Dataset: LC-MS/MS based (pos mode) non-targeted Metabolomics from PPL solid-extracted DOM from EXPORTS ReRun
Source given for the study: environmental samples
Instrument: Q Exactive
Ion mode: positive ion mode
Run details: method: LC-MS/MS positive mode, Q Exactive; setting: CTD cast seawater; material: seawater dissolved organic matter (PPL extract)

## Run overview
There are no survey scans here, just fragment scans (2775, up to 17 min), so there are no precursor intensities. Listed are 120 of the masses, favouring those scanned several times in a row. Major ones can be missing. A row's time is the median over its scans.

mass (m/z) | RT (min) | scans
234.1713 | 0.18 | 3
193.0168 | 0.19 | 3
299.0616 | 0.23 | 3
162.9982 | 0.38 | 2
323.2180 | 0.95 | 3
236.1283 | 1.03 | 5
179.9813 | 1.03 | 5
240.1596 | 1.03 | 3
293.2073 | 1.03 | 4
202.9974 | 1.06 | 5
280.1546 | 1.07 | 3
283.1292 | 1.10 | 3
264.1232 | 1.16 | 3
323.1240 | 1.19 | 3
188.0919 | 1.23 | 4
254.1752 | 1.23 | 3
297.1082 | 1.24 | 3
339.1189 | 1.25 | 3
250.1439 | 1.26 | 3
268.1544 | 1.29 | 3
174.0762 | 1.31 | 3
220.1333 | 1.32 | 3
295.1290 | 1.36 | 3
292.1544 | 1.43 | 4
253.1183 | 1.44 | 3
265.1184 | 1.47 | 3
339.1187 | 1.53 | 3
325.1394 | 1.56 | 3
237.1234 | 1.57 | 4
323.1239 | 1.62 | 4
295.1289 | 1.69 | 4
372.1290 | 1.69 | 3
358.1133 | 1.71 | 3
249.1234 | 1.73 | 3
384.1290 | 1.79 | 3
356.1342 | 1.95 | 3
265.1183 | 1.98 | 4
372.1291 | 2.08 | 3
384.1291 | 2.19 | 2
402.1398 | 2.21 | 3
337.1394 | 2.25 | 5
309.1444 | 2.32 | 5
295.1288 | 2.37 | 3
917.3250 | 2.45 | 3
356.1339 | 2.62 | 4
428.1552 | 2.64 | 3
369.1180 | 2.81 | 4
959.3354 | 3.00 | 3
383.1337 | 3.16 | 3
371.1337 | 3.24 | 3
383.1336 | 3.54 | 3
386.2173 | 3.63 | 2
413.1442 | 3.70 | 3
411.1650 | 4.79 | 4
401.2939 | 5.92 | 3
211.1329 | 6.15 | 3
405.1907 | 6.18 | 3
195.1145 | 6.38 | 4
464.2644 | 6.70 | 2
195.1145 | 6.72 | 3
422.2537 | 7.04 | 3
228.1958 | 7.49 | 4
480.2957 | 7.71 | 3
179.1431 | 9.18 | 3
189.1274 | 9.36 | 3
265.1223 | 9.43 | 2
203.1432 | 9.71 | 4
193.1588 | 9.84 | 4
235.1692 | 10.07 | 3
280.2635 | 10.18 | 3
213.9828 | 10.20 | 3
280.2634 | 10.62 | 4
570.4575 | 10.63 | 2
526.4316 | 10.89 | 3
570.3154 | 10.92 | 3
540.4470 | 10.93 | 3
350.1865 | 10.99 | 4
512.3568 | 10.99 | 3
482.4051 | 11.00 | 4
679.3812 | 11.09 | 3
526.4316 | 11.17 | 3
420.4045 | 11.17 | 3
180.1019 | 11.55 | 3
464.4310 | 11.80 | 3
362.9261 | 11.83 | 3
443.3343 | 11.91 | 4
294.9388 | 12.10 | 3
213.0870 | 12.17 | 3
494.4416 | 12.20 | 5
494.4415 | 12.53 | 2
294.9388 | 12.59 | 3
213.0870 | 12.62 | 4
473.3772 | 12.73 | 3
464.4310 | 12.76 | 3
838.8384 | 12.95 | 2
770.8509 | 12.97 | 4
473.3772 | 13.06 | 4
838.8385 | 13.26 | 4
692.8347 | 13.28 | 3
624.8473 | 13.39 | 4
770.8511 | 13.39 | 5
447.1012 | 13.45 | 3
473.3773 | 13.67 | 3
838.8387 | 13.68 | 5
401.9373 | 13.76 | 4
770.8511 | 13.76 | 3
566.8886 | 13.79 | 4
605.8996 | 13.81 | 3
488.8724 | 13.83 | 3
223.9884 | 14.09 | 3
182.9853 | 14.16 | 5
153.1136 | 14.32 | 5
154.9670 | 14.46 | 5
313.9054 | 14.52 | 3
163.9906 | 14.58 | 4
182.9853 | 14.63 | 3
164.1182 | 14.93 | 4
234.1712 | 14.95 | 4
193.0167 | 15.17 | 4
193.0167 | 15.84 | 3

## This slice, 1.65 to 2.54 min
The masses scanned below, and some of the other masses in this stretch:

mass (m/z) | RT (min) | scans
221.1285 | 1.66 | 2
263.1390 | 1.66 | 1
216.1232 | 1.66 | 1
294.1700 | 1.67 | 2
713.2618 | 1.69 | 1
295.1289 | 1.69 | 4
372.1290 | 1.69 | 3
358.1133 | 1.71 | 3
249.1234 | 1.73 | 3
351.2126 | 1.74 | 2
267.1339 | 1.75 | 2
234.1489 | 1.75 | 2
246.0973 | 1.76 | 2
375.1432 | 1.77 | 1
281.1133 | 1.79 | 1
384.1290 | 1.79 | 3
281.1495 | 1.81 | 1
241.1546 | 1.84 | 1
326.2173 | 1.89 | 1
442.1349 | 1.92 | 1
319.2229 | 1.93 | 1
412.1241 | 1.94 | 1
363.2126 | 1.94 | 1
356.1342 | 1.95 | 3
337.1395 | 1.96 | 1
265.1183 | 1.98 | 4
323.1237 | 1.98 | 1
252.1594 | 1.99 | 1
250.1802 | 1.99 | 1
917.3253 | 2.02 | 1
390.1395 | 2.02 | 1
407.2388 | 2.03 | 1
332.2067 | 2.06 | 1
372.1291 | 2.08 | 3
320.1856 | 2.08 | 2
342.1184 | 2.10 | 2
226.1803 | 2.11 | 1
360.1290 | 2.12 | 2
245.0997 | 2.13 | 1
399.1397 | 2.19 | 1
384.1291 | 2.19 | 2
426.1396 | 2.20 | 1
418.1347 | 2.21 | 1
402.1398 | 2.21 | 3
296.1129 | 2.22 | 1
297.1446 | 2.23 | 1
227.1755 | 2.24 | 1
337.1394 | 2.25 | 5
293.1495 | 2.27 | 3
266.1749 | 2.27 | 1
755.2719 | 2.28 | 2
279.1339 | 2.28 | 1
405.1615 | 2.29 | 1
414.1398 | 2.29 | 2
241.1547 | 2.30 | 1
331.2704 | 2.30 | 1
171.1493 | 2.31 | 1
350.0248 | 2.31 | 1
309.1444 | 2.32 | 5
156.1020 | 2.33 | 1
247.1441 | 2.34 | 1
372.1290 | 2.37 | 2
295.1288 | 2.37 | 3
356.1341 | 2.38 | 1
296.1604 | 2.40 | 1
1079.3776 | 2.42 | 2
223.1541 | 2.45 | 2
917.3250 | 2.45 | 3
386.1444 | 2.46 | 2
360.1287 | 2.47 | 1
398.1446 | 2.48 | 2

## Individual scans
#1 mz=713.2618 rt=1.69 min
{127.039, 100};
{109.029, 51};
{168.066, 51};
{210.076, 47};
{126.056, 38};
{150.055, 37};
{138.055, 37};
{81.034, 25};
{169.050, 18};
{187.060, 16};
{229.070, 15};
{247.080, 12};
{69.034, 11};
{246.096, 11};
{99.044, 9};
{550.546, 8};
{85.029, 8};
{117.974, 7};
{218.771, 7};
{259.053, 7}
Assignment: Tentative composition C28H45N2O19+. Estimated probability 0.54.
Peaks:
69.034 = C4H5O+
81.034 = C5H5O+
85.029 = C4H5O2+
99.044 = C5H7O2+
109.029 = C6H5O2+
126.056 = C6H8NO2+
127.039 = C6H7O3+
138.055 = C7H8NO2+
150.055 = C8H8NO2+
168.066 = C8H10NO3+
169.050 = C8H9O4+
187.060 = C8H11O5+
210.076 = C10H12NO4+

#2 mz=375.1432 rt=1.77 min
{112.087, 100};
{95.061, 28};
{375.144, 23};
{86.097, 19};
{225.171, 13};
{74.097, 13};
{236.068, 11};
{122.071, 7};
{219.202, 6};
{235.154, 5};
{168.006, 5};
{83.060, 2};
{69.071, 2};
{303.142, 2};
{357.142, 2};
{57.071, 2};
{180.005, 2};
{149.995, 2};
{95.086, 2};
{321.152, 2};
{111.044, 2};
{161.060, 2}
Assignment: Low-mass fragments fit 122.071 C6H8N3+, 112.087 C5H10N3+, 95.061 C5H7N2+, 86.097 C5H12N+, 74.097 C4H12N+. Often a marker: 86.097 (leucine or isoleucine immonium); isomers are possible. No confident formula. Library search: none.

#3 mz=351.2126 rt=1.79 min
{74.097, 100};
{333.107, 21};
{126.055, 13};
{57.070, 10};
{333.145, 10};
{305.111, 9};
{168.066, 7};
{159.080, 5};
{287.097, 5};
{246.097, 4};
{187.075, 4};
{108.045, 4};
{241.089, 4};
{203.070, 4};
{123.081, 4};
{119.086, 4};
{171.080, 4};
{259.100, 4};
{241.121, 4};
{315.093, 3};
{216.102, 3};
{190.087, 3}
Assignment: Low-mass fragments fit 126.055 C6H8NO2+, 74.097 C4H12N+, 57.070 C4H9+. Candidate ion formulas, none certain: C15H31N2O7+ 0.28. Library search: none.

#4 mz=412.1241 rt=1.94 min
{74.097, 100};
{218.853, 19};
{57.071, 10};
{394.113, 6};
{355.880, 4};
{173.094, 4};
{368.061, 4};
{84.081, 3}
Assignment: Candidate ion formulas, none certain: C18H22NO10+ 0.90. Under C18H22NO10+: peaks explained: 74.097 C4H12N+, 57.071 C4H9+. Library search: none.

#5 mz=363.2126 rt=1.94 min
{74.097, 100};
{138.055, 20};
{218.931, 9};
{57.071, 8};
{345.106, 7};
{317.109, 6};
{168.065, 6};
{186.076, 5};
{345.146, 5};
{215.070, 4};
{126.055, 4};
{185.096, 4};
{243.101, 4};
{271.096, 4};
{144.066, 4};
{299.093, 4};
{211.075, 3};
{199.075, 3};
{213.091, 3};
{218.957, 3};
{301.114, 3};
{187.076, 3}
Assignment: Low-mass fragments fit 138.055 C7H8NO2+, 74.097 C4H12N+. Candidate ion formulas, none certain: C16H31N2O7+ 0.20. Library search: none.

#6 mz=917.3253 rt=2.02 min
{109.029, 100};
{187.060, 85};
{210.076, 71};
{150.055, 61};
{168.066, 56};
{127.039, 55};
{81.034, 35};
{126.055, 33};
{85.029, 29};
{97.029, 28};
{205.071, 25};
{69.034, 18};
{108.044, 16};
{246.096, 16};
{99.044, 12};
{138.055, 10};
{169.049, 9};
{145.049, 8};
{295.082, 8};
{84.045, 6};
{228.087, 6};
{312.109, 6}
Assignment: Likely formula C36H56N2O25 ([M+H]+, ion C36H57N2O25+). Estimated probability 0.70.
Peaks:
69.034 = C4H5O+
81.034 = C5H5O+
84.045 = C4H6NO+
85.029 = C4H5O2+
97.029 = C5H5O2+
99.044 = C5H7O2+
108.044 = C6H6NO+
109.029 = C6H5O2+
126.055 = C6H8NO2+
127.039 = C6H7O3+
138.055 = C7H8NO2+
145.049 = C6H9O4+
150.055 = C8H8NO2+
168.066 = C8H10NO3+
169.049 = C8H9O4+
187.060 = C8H11O5+
205.071 = C8H13O6+
210.076 = C10H12NO4+
228.087 = C10H14NO5+
295.082 = C14H15O7+
312.109 = C14H18NO7+

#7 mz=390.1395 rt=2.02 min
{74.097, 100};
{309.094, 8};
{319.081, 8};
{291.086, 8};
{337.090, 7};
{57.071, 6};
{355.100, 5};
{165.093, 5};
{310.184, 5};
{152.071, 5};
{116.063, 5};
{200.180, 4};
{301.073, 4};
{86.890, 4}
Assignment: Tentative composition C16H24NO10+. This ion alone may not settle the call. Estimated probability 0.83.
Peaks:
57.071 = C4H9+
74.097 = C4H12N+
152.071 = C8H10NO2+
291.086 = C15H15O6+

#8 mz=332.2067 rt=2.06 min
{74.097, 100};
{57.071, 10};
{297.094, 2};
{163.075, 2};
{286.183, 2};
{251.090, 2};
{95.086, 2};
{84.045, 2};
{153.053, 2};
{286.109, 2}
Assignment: Candidate ion formulas, none certain: C16H30NO6+ 0.71. Under C16H30NO6+: peaks explained: 74.097 C4H12N+, 57.071 C4H9+. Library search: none.

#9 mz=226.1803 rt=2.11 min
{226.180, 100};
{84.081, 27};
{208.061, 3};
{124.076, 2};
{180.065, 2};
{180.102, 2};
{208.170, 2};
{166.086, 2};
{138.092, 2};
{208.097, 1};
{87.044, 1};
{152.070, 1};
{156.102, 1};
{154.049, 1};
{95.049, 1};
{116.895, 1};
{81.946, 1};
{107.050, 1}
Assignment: Tentative composition C13H24NO2+. Estimated probability 0.84.
Peaks:
84.081 = C5H10N+ loss of C8H14O2
87.044 = C4H7O2+ loss of C9H17N
124.076 = C7H10NO+ loss of C6H14O
138.092 = C8H12NO+ loss of C5H12O
208.170 = C13H22NO+ loss of H2O
226.180 = C13H24NO2+ precursor

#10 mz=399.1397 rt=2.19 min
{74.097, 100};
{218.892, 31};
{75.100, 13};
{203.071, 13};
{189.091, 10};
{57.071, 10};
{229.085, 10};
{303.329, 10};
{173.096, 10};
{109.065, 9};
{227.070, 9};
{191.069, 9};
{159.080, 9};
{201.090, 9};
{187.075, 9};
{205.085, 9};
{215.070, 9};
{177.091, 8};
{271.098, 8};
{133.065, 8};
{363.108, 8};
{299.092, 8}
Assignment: Low-mass fragments fit 159.080 C11H11O+, 109.065 C7H9O+, 74.097 C4H12N+. No confident formula. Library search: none.

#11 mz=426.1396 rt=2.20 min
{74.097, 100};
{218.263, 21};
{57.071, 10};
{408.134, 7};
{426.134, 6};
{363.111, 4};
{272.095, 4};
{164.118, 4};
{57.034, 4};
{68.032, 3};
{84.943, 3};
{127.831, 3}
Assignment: Low-mass fragments fit 74.097 C4H12N+. Candidate ion formulas, none certain: C19H24NO10+ 0.30; C23H25ClN3OS+ 0.10. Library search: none.

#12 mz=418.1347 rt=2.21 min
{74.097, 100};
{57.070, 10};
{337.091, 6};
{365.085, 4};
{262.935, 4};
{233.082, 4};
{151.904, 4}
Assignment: Low-mass fragments fit 74.097 C4H12N+, 57.070 C4H9+. No confident formula. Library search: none.

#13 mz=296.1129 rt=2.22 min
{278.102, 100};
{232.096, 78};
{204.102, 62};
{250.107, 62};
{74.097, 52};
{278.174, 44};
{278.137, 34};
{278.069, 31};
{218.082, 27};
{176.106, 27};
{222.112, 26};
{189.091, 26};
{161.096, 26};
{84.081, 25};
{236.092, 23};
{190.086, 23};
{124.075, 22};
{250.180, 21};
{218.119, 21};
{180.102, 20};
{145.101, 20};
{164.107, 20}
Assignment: Likely formula C14H17NO6 ([M+H]+, ion C14H18NO6+). Estimated probability 0.85.
Peaks:
74.097 = C4H12N+
84.081 = C5H10N+
124.075 = C7H10NO+ loss of C7H8O5
145.101 = C11H13+ loss of C3H5NO6
161.096 = C11H13O+ loss of C3H5NO5
164.107 = C10H14NO+ loss of C4H4O5
180.102 = C10H14NO2+ loss of C4H4O4
189.091 = C12H13O2+ loss of C2H5NO4
190.086 = C11H12NO2+ loss of C3H6O4
204.102 = C12H14NO2+ loss of C2H4O4
218.082 = C12H12NO3+ loss of C2H6O3
218.119 = C13H16NO2+ loss of CH2O4
222.112 = C12H16NO3+ loss of C2H2O3
236.092 = C12H14NO4+ loss of C2H4O2
250.107 = C13H16NO4+ loss of CH2O2
278.102 = C14H16NO5+ loss of H2O

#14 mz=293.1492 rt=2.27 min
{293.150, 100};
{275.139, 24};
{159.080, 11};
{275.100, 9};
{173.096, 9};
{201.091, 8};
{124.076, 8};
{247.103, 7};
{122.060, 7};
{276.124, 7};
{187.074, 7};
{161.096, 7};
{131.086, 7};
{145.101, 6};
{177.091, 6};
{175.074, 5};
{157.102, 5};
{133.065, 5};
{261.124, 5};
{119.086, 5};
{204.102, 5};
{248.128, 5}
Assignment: Ion formula C15H21N2O4+; adduct and structure open. This scan alone may not settle the call. Estimated probability 0.91.
Peaks:
119.086 = C9H11+ loss of C6H10N2O4
122.060 = C7H8NO+ loss of C8H13NO3
124.076 = C7H10NO+ loss of C8H11NO3
131.086 = C10H11+ loss of C5H10N2O4
133.065 = C9H9O+ loss of C6H12N2O3
145.101 = C11H13+ loss of C4H8N2O4
157.102 = C12H13+ loss of C3H8N2O4
159.080 = C11H11O+ loss of C4H10N2O3
161.096 = C11H13O+ loss of C4H8N2O3
173.096 = C12H13O+ loss of C3H8N2O3
177.091 = C11H13O2+ loss of C4H8N2O2
201.091 = C13H13O2+ loss of C2H8N2O2
204.102 = C12H14NO2+ loss of C3H7NO2
248.128 = C14H18NO3+ loss of CH3NO
261.124 = C14H17N2O3+ loss of CH4O
275.139 = C15H19N2O3+ loss of H2O
276.124 = C15H18NO4+ loss of NH3
293.150 = C15H21N2O4+ precursor

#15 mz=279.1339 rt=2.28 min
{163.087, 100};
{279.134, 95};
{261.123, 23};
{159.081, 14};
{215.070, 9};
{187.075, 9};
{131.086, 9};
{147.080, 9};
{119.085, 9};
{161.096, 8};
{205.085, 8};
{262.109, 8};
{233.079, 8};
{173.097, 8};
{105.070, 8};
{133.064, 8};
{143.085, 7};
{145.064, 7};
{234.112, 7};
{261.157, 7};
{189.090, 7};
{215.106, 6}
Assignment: Tentative composition C14H19N2O4+. Estimated probability 0.76.
Peaks:
105.070 = C8H9+ loss of C6H10N2O4
119.085 = C9H11+ loss of C5H8N2O4
131.086 = C10H11+ loss of C4H8N2O4
133.064 = C9H9O+ loss of C5H10N2O3
143.085 = C11H11+ loss of C3H8N2O4
145.064 = C10H9O+ loss of C4H10N2O3
147.080 = C10H11O+ loss of C4H8N2O3
159.081 = C11H11O+ loss of C3H8N2O3
161.096 = C11H13O+ loss of C3H6N2O3
163.087 = C9H11N2O+ loss of C5H8O3
173.097 = C12H13O+ loss of C2H6N2O3
187.075 = C12H11O2+ loss of C2H8N2O2
279.134 = C14H19N2O4+ precursor

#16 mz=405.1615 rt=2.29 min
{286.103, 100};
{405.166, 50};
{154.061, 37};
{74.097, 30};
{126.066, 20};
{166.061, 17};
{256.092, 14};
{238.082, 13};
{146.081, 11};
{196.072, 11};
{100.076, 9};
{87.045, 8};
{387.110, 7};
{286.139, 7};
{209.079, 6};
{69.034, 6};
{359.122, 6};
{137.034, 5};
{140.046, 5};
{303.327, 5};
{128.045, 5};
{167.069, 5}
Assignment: Low-mass fragments fit 154.061 C6H8N3O2+, 146.081 C6H12NO3+, 100.076 C5H10NO+, 87.045 C4H7O2+, 74.097 C4H12N+, 69.034 C4H5O+. Candidate ion formulas, none certain: C15H25N4O9+ 0.14. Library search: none.

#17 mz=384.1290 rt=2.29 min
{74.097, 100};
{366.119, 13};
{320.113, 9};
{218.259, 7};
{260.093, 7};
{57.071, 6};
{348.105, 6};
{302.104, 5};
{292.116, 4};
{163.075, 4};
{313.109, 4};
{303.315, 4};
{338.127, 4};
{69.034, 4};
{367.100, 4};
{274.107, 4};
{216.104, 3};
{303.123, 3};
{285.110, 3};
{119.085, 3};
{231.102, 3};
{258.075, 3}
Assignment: Tentative composition C17H22NO9+. This scan alone may not settle the call. Estimated probability 0.70.
Peaks:
57.071 = C4H9+
74.097 = C4H12N+
260.093 = C14H14NO4+ loss of C3H8O5
320.113 = C16H18NO6+ loss of CH2O2 + H2O
366.119 = C17H20NO8+ loss of H2O

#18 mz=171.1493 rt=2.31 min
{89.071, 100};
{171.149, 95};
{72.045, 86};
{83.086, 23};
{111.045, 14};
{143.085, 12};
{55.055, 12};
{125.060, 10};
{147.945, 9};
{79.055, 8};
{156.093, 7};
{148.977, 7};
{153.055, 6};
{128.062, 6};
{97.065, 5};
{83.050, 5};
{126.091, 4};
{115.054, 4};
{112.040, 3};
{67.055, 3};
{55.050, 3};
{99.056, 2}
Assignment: [M+H]+ of C9H18N2O; best candidate, uncertain: 3-Cyclohexyl-1,1-dimethylurea, CN(C)C(=O)NC1CCCCC1. Estimated probability 0.54.
Peaks:
55.055 = C4H7+ loss of C5H12N2O
72.045 = C3H6NO+ loss of C6H13N
79.055 = C6H7+
83.050 = C5H7O+ loss of C4H12N2
83.086 = C6H11+ loss of C3H8N2O
89.071 = C3H9N2O+ loss of C6H10
97.065 = C6H9O+ loss of C3H10N2
126.091 = C7H12NO+ loss of C2H7N
171.149 = C9H19N2O+ precursor
Possible structures for C9H18N2O [M+H]+ (probability):
3-Cyclohexyl-1,1-dimethylurea, CN(C)C(=O)NC1CCCCC1, p=0.54
none of these, p=0.46

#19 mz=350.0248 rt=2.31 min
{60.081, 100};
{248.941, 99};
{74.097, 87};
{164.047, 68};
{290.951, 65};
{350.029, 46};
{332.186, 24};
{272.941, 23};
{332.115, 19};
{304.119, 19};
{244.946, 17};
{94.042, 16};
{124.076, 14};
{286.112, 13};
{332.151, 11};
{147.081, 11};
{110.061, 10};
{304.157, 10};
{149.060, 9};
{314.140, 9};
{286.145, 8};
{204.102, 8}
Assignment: Neutral losses: C3H9N to 290.951. Low-mass fragments fit 147.081 C10H11O+, 124.076 C7H10NO+, 110.061 C6H8NO+, 74.097 C4H12N+. No confident formula. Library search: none.

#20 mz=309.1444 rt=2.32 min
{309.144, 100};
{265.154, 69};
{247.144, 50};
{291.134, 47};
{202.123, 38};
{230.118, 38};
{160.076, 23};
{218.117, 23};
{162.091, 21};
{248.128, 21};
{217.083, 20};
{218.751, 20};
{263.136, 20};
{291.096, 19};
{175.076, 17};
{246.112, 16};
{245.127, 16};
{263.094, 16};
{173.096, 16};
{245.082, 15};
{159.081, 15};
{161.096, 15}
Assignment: Ion formula C15H21N2O5+; adduct and structure open. Estimated probability 0.98.
Peaks:
159.081 = C11H11O+ loss of C4H10N2O4
160.076 = C10H10NO+ loss of C5H11NO4
161.096 = C11H13O+ loss of C4H8N2O4
162.091 = C10H12NO+ loss of C5H9NO4
173.096 = C12H13O+ loss of C3H8N2O4
175.076 = C11H11O2+ loss of C4H10N2O3
202.123 = C13H16NO+ loss of C2H5NO4
217.083 = C8H13N2O5+ loss of C7H8
218.117 = C13H16NO2+ loss of C2H5NO3
230.118 = C14H16NO2+ loss of CH5NO3
245.082 = C14H13O4+
246.112 = C14H16NO3+ loss of CH5NO2
247.144 = C14H19N2O2+ loss of CH2O3
248.128 = C14H18NO3+ loss of CH3NO2
309.144 = C15H21N2O5+ precursor

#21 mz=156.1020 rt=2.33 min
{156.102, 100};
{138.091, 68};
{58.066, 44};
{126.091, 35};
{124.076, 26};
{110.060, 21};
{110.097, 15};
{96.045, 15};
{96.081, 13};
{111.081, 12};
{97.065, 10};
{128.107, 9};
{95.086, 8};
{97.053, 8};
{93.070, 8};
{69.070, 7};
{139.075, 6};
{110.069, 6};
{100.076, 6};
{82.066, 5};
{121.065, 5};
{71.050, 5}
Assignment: Likely formula C8H13NO2 ([M+H]+, ion C8H14NO2+). Estimated probability 0.82.
Peaks:
58.066 = C3H8N+ loss of C5H6O2
69.070 = C5H9+ loss of C3H5NO2
71.050 = C4H7O+ loss of C4H7NO
82.066 = C5H8N+ loss of C3H6O2
93.070 = C7H9+ loss of CH5NO2
95.086 = C7H11+ loss of CH3NO2
96.045 = C5H6NO+ loss of C3H8O
96.081 = C6H10N+ loss of C2H4O2
97.065 = C6H9O+ loss of C2H5NO
100.076 = C5H10NO+ loss of C3H4O
110.060 = C6H8NO+ loss of C2H6O
110.097 = C7H12N+ loss of CH2O2
111.081 = C7H11O+ loss of CH3NO
121.065 = C8H9O+ loss of H2O + NH3
124.076 = C7H10NO+ loss of CH4O
126.091 = C7H12NO+ loss of CH2O
128.107 = C7H14NO+ loss of CO
138.091 = C8H12NO+ loss of H2O
139.075 = C8H11O2+ loss of NH3
156.102 = C8H14NO2+ precursor

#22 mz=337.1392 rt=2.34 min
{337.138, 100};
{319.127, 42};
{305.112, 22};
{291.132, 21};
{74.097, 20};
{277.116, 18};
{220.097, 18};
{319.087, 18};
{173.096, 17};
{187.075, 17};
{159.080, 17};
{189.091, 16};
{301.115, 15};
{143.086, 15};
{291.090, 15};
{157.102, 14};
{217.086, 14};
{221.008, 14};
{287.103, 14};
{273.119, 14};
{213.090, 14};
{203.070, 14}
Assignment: Low-mass fragments fit 157.102 C12H13+, 143.086 C11H11+, 74.097 C4H12N+. No confident formula. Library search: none.

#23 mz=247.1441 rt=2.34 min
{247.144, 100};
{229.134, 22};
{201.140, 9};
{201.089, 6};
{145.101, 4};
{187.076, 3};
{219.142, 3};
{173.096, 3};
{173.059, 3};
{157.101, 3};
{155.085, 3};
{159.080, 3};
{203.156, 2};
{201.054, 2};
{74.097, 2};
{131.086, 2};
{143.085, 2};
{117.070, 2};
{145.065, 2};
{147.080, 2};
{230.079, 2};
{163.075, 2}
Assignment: Ion formula C14H19N2O2+; adduct and structure open. This scan alone may not settle the call. Estimated probability 0.96.
Peaks:
74.097 = C4H12N+ loss of C10H7NO2
117.070 = C9H9+ loss of C5H10N2O2
131.086 = C10H11+ loss of C4H8N2O2
143.085 = C11H11+ loss of C3H8N2O2
145.065 = C10H9O+ loss of C4H10N2O
145.101 = C11H13+ loss of C3H6N2O2
147.080 = C10H11O+ loss of C4H8N2O
155.085 = C12H11+ loss of C2H8N2O2
157.101 = C12H13+ loss of C2H6N2O2
159.080 = C11H11O+ loss of C3H8N2O
163.075 = C10H11O2+ loss of C4H8N2
173.059 = C11H9O2+ loss of C3H10N2
173.096 = C12H13O+ loss of C2H6N2O
187.076 = C12H11O2+ loss of C2H8N2
201.140 = C13H17N2+ loss of CH2O2
203.156 = C13H19N2+ loss of CO2
229.134 = C14H17N2O+ loss of H2O
247.144 = C14H19N2O2+ precursor

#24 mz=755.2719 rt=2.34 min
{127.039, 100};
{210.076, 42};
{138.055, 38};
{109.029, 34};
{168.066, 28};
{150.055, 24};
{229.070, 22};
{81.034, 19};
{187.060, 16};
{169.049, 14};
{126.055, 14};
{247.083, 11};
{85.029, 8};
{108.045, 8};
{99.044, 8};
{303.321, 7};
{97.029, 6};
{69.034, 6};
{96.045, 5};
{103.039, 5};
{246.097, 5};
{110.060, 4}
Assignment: Tentative composition C30H47N2O20+. Estimated probability 0.55.
Peaks:
69.034 = C4H5O+
81.034 = C5H5O+
85.029 = C4H5O2+
96.045 = C5H6NO+
97.029 = C5H5O2+
99.044 = C5H7O2+
103.039 = C4H7O3+
108.045 = C6H6NO+
109.029 = C6H5O2+
110.060 = C6H8NO+
126.055 = C6H8NO2+
127.039 = C6H7O3+
138.055 = C7H8NO2+
150.055 = C8H8NO2+
168.066 = C8H10NO3+
169.049 = C8H9O4+
187.060 = C8H11O5+
210.076 = C10H12NO4+
246.097 = C10H16NO6+

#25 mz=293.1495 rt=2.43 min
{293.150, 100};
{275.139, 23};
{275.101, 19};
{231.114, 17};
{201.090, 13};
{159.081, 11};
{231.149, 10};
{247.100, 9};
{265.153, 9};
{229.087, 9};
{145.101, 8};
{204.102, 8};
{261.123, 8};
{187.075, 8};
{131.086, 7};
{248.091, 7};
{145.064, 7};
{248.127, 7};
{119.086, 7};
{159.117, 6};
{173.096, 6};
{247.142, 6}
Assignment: Ion formula C15H21N2O4+; adduct and structure open. This scan alone may not settle the call. Estimated probability 0.95.
Peaks:
119.086 = C9H11+ loss of C6H10N2O4
131.086 = C10H11+ loss of C5H10N2O4
145.064 = C10H9O+ loss of C5H12N2O3
145.101 = C11H13+ loss of C4H8N2O4
159.081 = C11H11O+ loss of C4H10N2O3
159.117 = C12H15+ loss of C3H6N2O4
173.096 = C12H13O+ loss of C3H8N2O3
187.075 = C12H11O2+ loss of C3H10N2O2
204.102 = C12H14NO2+ loss of C3H7NO2
229.087 = C14H13O3+
231.114 = C13H15N2O2+ loss of C2H6O2
231.149 = C14H19N2O+ loss of CH2O3
275.139 = C15H19N2O3+ loss of H2O
293.150 = C15H21N2O4+ precursor
Possible structures for C15H20N2O4 [M+H]+ (probability):
Epiderstatin, CC1CC(C)C(O)=NC1=CC(=O)CC1CC(=O)N=C(O)C1, p=0.38
Bripiodionen, CC(C)C1OC(=C2C(=O)C(CC(N)=O)N=C2O)C=CC1C, p=0.08
CC1CC(C)C(O)=C(C(=N)CC2CC(=O)NC(=O)C2)C1=O, p=0.05
CC12C(=O)N3CCCN4C(=O)C1(C)C1(C)C4(O)OC3C21C, p=0.03
none of these, p=0.46

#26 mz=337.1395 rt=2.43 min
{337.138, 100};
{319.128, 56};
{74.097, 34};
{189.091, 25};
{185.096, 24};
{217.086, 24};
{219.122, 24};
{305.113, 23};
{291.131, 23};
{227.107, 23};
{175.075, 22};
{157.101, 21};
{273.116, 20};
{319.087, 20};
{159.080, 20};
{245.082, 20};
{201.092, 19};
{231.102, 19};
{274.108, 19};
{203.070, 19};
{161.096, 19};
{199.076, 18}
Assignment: Low-mass fragments fit 159.080 C11H11O+, 157.101 C12H13+, 74.097 C4H12N+. No confident formula. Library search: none.

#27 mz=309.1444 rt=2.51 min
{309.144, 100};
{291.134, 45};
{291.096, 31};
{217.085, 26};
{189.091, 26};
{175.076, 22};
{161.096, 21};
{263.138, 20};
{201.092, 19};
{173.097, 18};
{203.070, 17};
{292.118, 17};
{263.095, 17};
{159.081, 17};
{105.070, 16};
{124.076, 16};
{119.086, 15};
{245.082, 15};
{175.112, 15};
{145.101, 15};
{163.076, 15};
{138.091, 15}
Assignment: Tentative composition C15H21N2O5+. Estimated probability 0.84.
Peaks:
105.070 = C8H9+
119.086 = C9H11+ loss of C6H10N2O5
124.076 = C7H10NO+ loss of C8H11NO4
138.091 = C8H12NO+ loss of C7H9NO4
145.101 = C11H13+ loss of C4H8N2O5
159.081 = C11H11O+ loss of C4H10N2O4
161.096 = C11H13O+ loss of C4H8N2O4
163.076 = C10H11O2+ loss of C5H10N2O3
173.097 = C12H13O+ loss of C3H8N2O4
175.076 = C11H11O2+ loss of C4H10N2O3
175.112 = C12H15O+ loss of C3H6N2O4
189.091 = C12H13O2+ loss of C3H8N2O3
201.092 = C13H13O2+ loss of C2H8N2O3
203.070 = C12H11O3+ loss of C3H10N2O2
245.082 = C14H13O4+
291.134 = C15H19N2O4+ loss of H2O
292.118 = C15H18NO5+ loss of NH3
309.144 = C15H21N2O5+ precursor

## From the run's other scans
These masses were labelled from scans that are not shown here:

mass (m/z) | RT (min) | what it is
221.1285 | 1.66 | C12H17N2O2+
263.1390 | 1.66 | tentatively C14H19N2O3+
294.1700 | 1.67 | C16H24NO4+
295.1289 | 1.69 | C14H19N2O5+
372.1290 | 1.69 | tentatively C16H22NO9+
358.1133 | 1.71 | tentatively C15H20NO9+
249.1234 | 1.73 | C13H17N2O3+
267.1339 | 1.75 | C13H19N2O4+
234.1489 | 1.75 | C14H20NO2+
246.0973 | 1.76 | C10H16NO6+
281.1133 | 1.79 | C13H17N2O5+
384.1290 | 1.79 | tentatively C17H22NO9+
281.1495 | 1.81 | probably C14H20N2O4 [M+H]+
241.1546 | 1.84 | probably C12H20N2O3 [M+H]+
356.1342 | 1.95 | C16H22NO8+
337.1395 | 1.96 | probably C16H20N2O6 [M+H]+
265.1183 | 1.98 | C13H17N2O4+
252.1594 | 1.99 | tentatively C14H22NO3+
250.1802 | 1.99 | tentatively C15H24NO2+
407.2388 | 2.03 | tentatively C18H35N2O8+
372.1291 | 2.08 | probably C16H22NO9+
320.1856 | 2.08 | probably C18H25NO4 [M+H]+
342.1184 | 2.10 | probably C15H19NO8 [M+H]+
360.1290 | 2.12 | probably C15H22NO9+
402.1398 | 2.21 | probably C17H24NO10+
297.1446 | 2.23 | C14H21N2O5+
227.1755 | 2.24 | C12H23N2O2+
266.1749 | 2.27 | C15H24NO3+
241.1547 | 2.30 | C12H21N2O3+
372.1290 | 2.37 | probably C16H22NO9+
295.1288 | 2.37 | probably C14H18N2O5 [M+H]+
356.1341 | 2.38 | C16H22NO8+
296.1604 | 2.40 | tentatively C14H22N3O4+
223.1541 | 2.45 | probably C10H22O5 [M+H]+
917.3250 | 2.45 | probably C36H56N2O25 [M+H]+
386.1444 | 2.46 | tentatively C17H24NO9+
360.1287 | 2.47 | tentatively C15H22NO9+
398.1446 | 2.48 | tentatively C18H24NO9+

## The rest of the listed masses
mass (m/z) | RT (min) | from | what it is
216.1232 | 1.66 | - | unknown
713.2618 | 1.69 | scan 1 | tentatively C28H45N2O19+
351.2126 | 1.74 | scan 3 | unknown
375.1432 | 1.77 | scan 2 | unknown
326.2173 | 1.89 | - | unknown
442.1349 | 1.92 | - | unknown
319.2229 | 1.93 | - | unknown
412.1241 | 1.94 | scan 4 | unknown
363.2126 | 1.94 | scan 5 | unknown
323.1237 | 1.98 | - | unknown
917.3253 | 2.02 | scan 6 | probably C36H56N2O25 [M+H]+
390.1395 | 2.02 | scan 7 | tentatively C16H24NO10+
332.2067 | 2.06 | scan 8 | unknown
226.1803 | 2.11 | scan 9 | tentatively C13H24NO2+
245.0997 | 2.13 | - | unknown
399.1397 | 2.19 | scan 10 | unknown
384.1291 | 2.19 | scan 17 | tentatively C17H22NO9+
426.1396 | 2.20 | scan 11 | unknown
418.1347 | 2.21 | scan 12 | unknown
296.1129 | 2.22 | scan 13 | probably C14H17NO6 [M+H]+
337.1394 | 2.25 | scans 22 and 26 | unknown
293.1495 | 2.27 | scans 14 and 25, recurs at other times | probably C15H21N2O4+ (perhaps background, or a peak's tail)
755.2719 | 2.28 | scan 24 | tentatively C30H47N2O20+
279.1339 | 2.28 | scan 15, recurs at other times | tentatively C14H19N2O4+ (perhaps background, or a peak's tail)
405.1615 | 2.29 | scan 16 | unknown
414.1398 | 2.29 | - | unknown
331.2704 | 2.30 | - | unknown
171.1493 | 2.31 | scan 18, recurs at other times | tentatively 3-Cyclohexyl-1,1-dimethylurea, C9H18N2O [M+H]+ (perhaps background, or a peak's tail)
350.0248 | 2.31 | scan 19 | unknown
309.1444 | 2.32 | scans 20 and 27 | C15H21N2O5+
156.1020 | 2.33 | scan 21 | probably C8H13NO2 [M+H]+
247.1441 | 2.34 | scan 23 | probably C14H19N2O2+
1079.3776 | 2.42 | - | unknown